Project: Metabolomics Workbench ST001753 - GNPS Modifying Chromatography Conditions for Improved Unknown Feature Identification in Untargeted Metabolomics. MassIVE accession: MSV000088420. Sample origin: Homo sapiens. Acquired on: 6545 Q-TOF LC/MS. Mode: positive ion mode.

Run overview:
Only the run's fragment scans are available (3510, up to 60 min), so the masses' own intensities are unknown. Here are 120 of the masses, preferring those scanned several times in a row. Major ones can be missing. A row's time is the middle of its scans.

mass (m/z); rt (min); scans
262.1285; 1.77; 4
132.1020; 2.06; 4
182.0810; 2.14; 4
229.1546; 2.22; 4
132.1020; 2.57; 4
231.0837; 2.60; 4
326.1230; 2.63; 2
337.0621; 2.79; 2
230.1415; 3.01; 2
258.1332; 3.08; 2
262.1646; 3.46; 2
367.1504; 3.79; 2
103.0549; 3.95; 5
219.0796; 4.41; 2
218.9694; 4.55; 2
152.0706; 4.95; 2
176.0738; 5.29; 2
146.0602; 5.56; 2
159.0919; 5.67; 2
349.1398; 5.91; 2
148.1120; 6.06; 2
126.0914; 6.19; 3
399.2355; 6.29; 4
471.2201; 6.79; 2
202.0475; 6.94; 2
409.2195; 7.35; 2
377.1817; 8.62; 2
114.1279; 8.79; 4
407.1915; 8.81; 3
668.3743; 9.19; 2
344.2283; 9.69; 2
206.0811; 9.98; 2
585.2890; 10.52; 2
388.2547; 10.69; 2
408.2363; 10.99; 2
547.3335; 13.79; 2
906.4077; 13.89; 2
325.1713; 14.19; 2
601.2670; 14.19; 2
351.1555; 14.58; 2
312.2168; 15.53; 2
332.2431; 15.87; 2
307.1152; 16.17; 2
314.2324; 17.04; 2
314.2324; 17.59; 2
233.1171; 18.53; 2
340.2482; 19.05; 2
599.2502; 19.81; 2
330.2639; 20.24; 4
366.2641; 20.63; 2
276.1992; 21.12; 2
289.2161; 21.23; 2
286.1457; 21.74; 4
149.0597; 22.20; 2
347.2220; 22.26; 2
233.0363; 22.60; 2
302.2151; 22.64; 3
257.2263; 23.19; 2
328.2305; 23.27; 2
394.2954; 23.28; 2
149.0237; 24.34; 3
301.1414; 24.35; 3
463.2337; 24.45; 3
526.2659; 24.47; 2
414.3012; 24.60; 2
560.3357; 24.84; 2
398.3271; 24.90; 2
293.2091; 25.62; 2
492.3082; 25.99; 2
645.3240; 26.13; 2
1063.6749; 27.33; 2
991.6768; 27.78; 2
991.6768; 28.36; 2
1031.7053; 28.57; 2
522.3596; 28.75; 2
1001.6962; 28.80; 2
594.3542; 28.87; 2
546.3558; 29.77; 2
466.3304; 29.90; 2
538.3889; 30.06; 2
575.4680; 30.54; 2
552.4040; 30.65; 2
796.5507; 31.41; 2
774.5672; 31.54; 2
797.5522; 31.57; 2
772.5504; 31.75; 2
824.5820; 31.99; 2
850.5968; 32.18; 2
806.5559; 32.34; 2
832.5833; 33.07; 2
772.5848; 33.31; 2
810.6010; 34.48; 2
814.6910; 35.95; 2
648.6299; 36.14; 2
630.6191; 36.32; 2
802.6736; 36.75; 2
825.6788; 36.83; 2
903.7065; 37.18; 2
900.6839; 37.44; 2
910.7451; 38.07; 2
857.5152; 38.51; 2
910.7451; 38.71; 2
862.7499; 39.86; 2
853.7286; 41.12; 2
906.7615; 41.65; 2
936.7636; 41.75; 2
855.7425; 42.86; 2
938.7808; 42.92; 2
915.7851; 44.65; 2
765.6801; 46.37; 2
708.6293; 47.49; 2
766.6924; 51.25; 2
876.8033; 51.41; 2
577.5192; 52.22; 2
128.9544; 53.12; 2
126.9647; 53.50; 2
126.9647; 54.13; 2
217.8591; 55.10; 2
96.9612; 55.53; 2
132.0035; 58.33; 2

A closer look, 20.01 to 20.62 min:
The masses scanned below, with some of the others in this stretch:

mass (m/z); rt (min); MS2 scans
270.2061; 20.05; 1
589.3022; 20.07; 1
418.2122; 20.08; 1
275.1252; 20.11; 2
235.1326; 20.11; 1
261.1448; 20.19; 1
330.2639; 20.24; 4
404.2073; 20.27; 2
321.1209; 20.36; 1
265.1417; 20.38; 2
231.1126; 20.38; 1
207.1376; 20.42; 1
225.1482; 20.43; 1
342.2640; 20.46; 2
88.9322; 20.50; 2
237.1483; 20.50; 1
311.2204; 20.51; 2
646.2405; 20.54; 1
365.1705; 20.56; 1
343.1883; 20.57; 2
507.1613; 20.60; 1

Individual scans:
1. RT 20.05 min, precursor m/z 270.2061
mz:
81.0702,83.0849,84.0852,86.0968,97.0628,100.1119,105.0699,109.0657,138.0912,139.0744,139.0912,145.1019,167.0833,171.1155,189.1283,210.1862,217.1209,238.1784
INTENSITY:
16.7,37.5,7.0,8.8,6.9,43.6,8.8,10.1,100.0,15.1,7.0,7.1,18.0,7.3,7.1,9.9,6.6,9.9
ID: Peaks explained: 210.1862 C13H24NO+, 139.0744 C8H11O2+, 138.0912 C8H12NO+, 100.1119 C6H14N+, 83.0849 C6H11+, 81.0702 C6H9+. C15H28NO3+; most likely C15H27NO3 as [M+H]+. No structure assigned.

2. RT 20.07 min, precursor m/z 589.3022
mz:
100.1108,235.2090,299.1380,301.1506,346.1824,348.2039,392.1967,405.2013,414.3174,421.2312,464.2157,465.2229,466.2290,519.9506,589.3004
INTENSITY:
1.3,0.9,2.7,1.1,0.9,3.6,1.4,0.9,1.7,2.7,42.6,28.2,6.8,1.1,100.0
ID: Fragments: 464.2157 C26H30N3O5+, 421.2312 C22H33N2O6+, 299.1380 C17H19N2O3+. C33H41N4O6+; most likely C33H40N4O6 as [M+H]+. No structure assigned. Likely class: Tetrapyrroles and derivatives.
Candidates for C33H40N4O6 [M+H]+, with the chance of each:
- 13% CC=C1C(=CC2=NC(=Cc3[nH]c(CC4NC(=O)C(CC)=C4C)c(C)c3CCC(=O)O)C(CCC(=O)O)=C2C)NC(=O)C1C (in silico)
- 87% not listed

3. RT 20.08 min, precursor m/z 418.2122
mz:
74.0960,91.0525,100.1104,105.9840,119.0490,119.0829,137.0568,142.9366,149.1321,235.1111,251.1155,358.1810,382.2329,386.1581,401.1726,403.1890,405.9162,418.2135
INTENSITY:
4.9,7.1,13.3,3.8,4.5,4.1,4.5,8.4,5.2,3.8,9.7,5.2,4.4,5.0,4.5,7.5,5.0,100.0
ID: Precursor loses HCl to 382.2329. Low-mass fragments fit 149.1321 C11H17+, 74.0960 C4H12N+.

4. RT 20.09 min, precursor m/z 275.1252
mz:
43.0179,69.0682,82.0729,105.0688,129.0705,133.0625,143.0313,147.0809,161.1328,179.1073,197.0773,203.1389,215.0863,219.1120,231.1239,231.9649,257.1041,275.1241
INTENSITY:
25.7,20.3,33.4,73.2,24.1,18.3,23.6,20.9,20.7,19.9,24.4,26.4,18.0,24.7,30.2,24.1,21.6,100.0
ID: Precursor loses C6H6 to 197.0773. Tentative composition C14H20NaO4+.

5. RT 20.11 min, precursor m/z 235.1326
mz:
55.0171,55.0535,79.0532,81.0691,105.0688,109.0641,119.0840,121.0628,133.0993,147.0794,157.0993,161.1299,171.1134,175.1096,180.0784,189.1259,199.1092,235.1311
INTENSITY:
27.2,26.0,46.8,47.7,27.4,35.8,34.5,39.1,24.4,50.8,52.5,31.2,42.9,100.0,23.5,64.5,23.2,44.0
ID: Precursor loses CH2O2 to 189.1259. Low-mass fragments fit 81.0691 C6H9+, 55.0535 C4H7+, 55.0171 C3H3O+.

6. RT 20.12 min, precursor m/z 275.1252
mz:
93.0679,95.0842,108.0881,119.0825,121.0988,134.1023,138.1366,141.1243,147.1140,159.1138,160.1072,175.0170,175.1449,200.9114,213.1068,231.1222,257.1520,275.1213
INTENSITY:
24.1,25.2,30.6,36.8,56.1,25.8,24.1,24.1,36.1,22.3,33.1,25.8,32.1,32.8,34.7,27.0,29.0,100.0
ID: Low-mass fragments fit 160.1072 C6H14N3O2+.

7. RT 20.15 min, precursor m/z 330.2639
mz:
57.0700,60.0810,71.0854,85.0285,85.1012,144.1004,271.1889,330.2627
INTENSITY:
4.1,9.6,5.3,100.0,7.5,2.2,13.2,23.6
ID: Assigned ions: 271.1889 C15H27O4+, 85.0285 C4H5O2+. acylcarnitine; CAR 11:0; C18H35NO4; [M+H]+.

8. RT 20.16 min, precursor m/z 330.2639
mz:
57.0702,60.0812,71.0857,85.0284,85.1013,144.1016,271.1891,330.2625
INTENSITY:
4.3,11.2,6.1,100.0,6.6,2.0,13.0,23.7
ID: Level 3: CAR 11:0 | C18H35NO4 | [M+H]+.

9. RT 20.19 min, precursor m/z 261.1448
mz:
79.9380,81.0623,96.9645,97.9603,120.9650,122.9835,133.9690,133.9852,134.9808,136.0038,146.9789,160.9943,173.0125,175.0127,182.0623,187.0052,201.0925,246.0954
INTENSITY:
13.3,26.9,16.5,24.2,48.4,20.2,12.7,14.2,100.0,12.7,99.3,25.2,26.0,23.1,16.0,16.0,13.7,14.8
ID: Tentative composition C11H21N2O5+. This scan alone may not settle the call. Some main peaks are unassigned, so the spectrum may be mixed.

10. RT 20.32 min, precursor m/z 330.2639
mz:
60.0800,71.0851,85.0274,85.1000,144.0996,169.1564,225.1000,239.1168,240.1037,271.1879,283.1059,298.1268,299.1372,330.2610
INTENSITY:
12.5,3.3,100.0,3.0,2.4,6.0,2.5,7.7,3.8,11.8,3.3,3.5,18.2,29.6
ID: Fragments: 85.0274 C4H5O2+, 60.0800 C3H10N+. [M+H]+ of CAR 11:0, C18H35NO4 (rule-based lipid annotation).

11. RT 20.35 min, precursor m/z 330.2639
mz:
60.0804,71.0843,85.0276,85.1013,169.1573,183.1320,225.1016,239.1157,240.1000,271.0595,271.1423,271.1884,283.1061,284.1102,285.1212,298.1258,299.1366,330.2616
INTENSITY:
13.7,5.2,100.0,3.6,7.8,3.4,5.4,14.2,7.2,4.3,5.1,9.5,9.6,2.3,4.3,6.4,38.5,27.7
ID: Assigned product ions: 271.1884 C15H27O4+, 85.0276 C4H5O2+, 60.0804 C3H10N+. Fragments are those of a acylcarnitine. Mass fits CAR 11:0, C18H35NO4, as [M+H]+.

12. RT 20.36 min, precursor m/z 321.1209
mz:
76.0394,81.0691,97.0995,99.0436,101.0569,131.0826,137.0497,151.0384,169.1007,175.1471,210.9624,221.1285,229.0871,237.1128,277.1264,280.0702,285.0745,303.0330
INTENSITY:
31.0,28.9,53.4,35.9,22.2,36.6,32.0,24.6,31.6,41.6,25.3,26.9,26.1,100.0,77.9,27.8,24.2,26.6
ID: Low-mass fragments fit 169.1007 C13H13+, 81.0691 C6H9+, 76.0394 C2H6NO2+.

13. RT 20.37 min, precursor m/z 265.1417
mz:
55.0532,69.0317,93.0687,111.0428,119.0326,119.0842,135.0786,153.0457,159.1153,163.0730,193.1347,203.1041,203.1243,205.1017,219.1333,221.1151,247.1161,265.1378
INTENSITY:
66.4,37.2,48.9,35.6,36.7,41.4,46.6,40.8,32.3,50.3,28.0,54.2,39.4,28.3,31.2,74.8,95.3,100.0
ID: Precursor loses C6H10O4 to 119.0842. Low-mass fragments fit 55.0532 C4H7+.

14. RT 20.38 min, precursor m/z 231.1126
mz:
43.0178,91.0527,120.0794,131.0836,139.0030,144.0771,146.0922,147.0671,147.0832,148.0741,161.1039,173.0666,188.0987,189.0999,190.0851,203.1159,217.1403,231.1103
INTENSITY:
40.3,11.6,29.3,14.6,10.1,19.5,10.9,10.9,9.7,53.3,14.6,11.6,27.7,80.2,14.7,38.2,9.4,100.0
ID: Low-mass fragments fit 43.0178 C2H3O+.

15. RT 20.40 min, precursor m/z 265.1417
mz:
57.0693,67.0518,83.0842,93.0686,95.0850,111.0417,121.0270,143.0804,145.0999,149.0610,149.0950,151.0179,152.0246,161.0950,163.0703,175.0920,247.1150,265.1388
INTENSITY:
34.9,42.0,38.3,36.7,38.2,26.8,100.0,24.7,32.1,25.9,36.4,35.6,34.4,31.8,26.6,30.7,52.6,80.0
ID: Low-mass fragments fit 143.0804 C6H11N2O2+, 95.0850 C7H11+, 57.0693 C4H9+.

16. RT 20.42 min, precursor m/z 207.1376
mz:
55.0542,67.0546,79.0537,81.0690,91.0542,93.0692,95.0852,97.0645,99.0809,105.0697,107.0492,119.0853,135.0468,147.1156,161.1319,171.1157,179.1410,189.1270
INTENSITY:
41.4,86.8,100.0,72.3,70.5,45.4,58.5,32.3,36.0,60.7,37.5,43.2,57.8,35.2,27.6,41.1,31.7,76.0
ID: Fragments: 189.1270 C13H17O+, 81.0690 C6H9+, 79.0537 C6H7+, 67.0546 C5H7+. Composition C13H19O2+; not identified further.

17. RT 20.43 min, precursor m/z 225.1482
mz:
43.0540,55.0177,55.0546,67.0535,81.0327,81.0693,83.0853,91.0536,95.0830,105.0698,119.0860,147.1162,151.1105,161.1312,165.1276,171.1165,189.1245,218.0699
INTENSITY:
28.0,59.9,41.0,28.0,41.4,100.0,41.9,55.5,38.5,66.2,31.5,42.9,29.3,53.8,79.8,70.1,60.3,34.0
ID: Precursor loses 3 H2O to 171.1165, C2H4O2 to 165.1276, CH2O2 + H2O to 161.1312. Formula candidates: C13H21O3+ 0.87. If C13H21O3+: fragment formulas: 165.1276 C11H17O+, 81.0693 C6H9+. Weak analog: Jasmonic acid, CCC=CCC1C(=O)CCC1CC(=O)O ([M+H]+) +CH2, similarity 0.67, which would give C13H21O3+.

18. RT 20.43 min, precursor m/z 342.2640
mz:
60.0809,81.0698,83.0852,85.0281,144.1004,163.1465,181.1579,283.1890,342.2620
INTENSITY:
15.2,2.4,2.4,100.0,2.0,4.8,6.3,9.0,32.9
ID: Fragment formulas: 85.0281 C4H5O2+, 60.0809 C3H10N+. Level 3: CAR 12:1 | C19H35NO4 | [M+H]+.

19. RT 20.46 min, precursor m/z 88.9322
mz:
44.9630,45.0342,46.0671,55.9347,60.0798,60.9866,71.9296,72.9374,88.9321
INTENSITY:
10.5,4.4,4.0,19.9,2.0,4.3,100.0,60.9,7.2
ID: Likely inorganic or metal-containing ion.

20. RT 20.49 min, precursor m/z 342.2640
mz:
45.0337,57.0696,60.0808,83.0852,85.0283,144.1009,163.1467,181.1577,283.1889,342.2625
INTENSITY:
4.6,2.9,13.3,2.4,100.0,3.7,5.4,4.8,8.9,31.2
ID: Assigned ions: 283.1889 C16H27O4+, 85.0283 C4H5O2+, 60.0808 C3H10N+. Level 3: CAR 12:1 | C19H35NO4 | [M+H]+.

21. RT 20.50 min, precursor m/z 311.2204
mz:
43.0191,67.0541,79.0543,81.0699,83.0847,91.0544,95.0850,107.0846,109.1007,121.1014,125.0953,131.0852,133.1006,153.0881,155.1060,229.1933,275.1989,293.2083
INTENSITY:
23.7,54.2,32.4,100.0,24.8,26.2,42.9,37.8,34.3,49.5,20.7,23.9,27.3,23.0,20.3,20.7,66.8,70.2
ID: Assigned product ions: 275.1989 C18H27O2+, 121.1014 C9H13+, 107.0846 C8H11+, 95.0850 C7H11+, 81.0699 C6H9+, 67.0541 C5H7+. Composition C18H31O4+; not identified further.

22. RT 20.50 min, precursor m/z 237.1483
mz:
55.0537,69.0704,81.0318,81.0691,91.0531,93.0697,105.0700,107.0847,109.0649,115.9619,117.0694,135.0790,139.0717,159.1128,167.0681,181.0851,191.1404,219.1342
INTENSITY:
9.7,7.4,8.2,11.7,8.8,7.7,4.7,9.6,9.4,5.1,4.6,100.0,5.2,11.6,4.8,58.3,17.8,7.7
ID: Precursor loses C4H8 to 181.0851. Peaks explained: 181.0851 C10H13O3+, 81.0691 C6H9+, 55.0537 C4H7+. Composition C14H21O3+; not identified further.

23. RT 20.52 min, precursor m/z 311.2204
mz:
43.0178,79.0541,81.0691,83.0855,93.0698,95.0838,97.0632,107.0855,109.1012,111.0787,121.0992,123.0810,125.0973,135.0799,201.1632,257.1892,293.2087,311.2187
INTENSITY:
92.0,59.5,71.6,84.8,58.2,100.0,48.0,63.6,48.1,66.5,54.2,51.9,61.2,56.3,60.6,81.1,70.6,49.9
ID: Precursor loses H2O to 293.2087, 3 H2O to 257.1892. Assigned ions: 83.0855 C6H11+, 43.0178 C2H3O+. Tentative composition C18H31O4+.

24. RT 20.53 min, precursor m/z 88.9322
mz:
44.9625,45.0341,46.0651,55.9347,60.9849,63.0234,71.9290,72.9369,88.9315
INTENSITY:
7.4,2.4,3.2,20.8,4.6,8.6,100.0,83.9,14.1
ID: Likely inorganic or metal-containing ion.

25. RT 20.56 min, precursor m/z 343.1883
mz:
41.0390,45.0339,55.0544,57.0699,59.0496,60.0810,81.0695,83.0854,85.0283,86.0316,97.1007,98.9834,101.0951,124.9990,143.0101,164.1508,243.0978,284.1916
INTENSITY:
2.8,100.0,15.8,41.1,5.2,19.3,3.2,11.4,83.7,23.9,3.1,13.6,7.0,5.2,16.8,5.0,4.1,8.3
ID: Low-mass fragments fit 85.0283 C4H5O2+, 60.0810 C3H10N+, 57.0699 C4H9+, 55.0544 C4H7+, 45.0339 C2H5O+.

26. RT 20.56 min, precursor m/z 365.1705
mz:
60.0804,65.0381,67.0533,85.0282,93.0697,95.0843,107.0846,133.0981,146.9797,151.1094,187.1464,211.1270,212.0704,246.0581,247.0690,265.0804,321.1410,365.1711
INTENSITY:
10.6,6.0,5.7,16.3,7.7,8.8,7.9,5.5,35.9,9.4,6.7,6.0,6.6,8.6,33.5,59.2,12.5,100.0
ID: Tentative composition C14H31NaO7P+. This spectrum alone may not be enough to confirm it.
Candidates for C14H31O7P [M+Na]+, with the chance of each:
- 10% bis(2-butoxyethyl) 2-hydroxyethyl phosphate, CCCCOCCOP(=O)(OCCO)OCCOCCCC
- 90% not listed

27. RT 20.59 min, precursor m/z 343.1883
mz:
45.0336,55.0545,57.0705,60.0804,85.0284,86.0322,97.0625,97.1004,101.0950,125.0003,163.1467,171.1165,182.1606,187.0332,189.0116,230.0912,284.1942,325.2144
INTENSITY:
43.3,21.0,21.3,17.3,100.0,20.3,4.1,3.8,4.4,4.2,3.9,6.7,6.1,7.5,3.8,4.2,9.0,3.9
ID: Low-mass fragments fit 85.0284 C4H5O2+, 60.0804 C3H10N+, 57.0705 C4H9+, 55.0545 C4H7+, 45.0336 C2H5O+.

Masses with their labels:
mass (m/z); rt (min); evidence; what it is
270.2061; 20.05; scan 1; probably C15H27NO3 [M+H]+
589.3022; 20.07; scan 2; probably C33H40N4O6 [M+H]+
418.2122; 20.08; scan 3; no label
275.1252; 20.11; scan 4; tentatively C14H20NaO4+
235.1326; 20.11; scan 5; no label
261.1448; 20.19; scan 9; tentatively C11H21N2O5+ (the spectrum may be mixed)
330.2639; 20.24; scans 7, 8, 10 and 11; CAR 11:0, C18H35NO4 [M+H]+
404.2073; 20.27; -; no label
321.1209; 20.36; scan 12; no label
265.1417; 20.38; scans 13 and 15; no label
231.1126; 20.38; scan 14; no label
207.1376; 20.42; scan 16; C13H19O2+
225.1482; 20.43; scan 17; no label
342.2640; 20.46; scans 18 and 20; CAR 12:1, C19H35NO4 [M+H]+
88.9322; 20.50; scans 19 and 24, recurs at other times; probably an inorganic or metal-containing ion (perhaps background, or a peak's tail)
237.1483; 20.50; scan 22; probably C14H21O3+
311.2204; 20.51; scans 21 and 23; C18H31O4+
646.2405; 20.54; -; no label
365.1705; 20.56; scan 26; tentatively C14H31NaO7P+
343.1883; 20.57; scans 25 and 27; no label
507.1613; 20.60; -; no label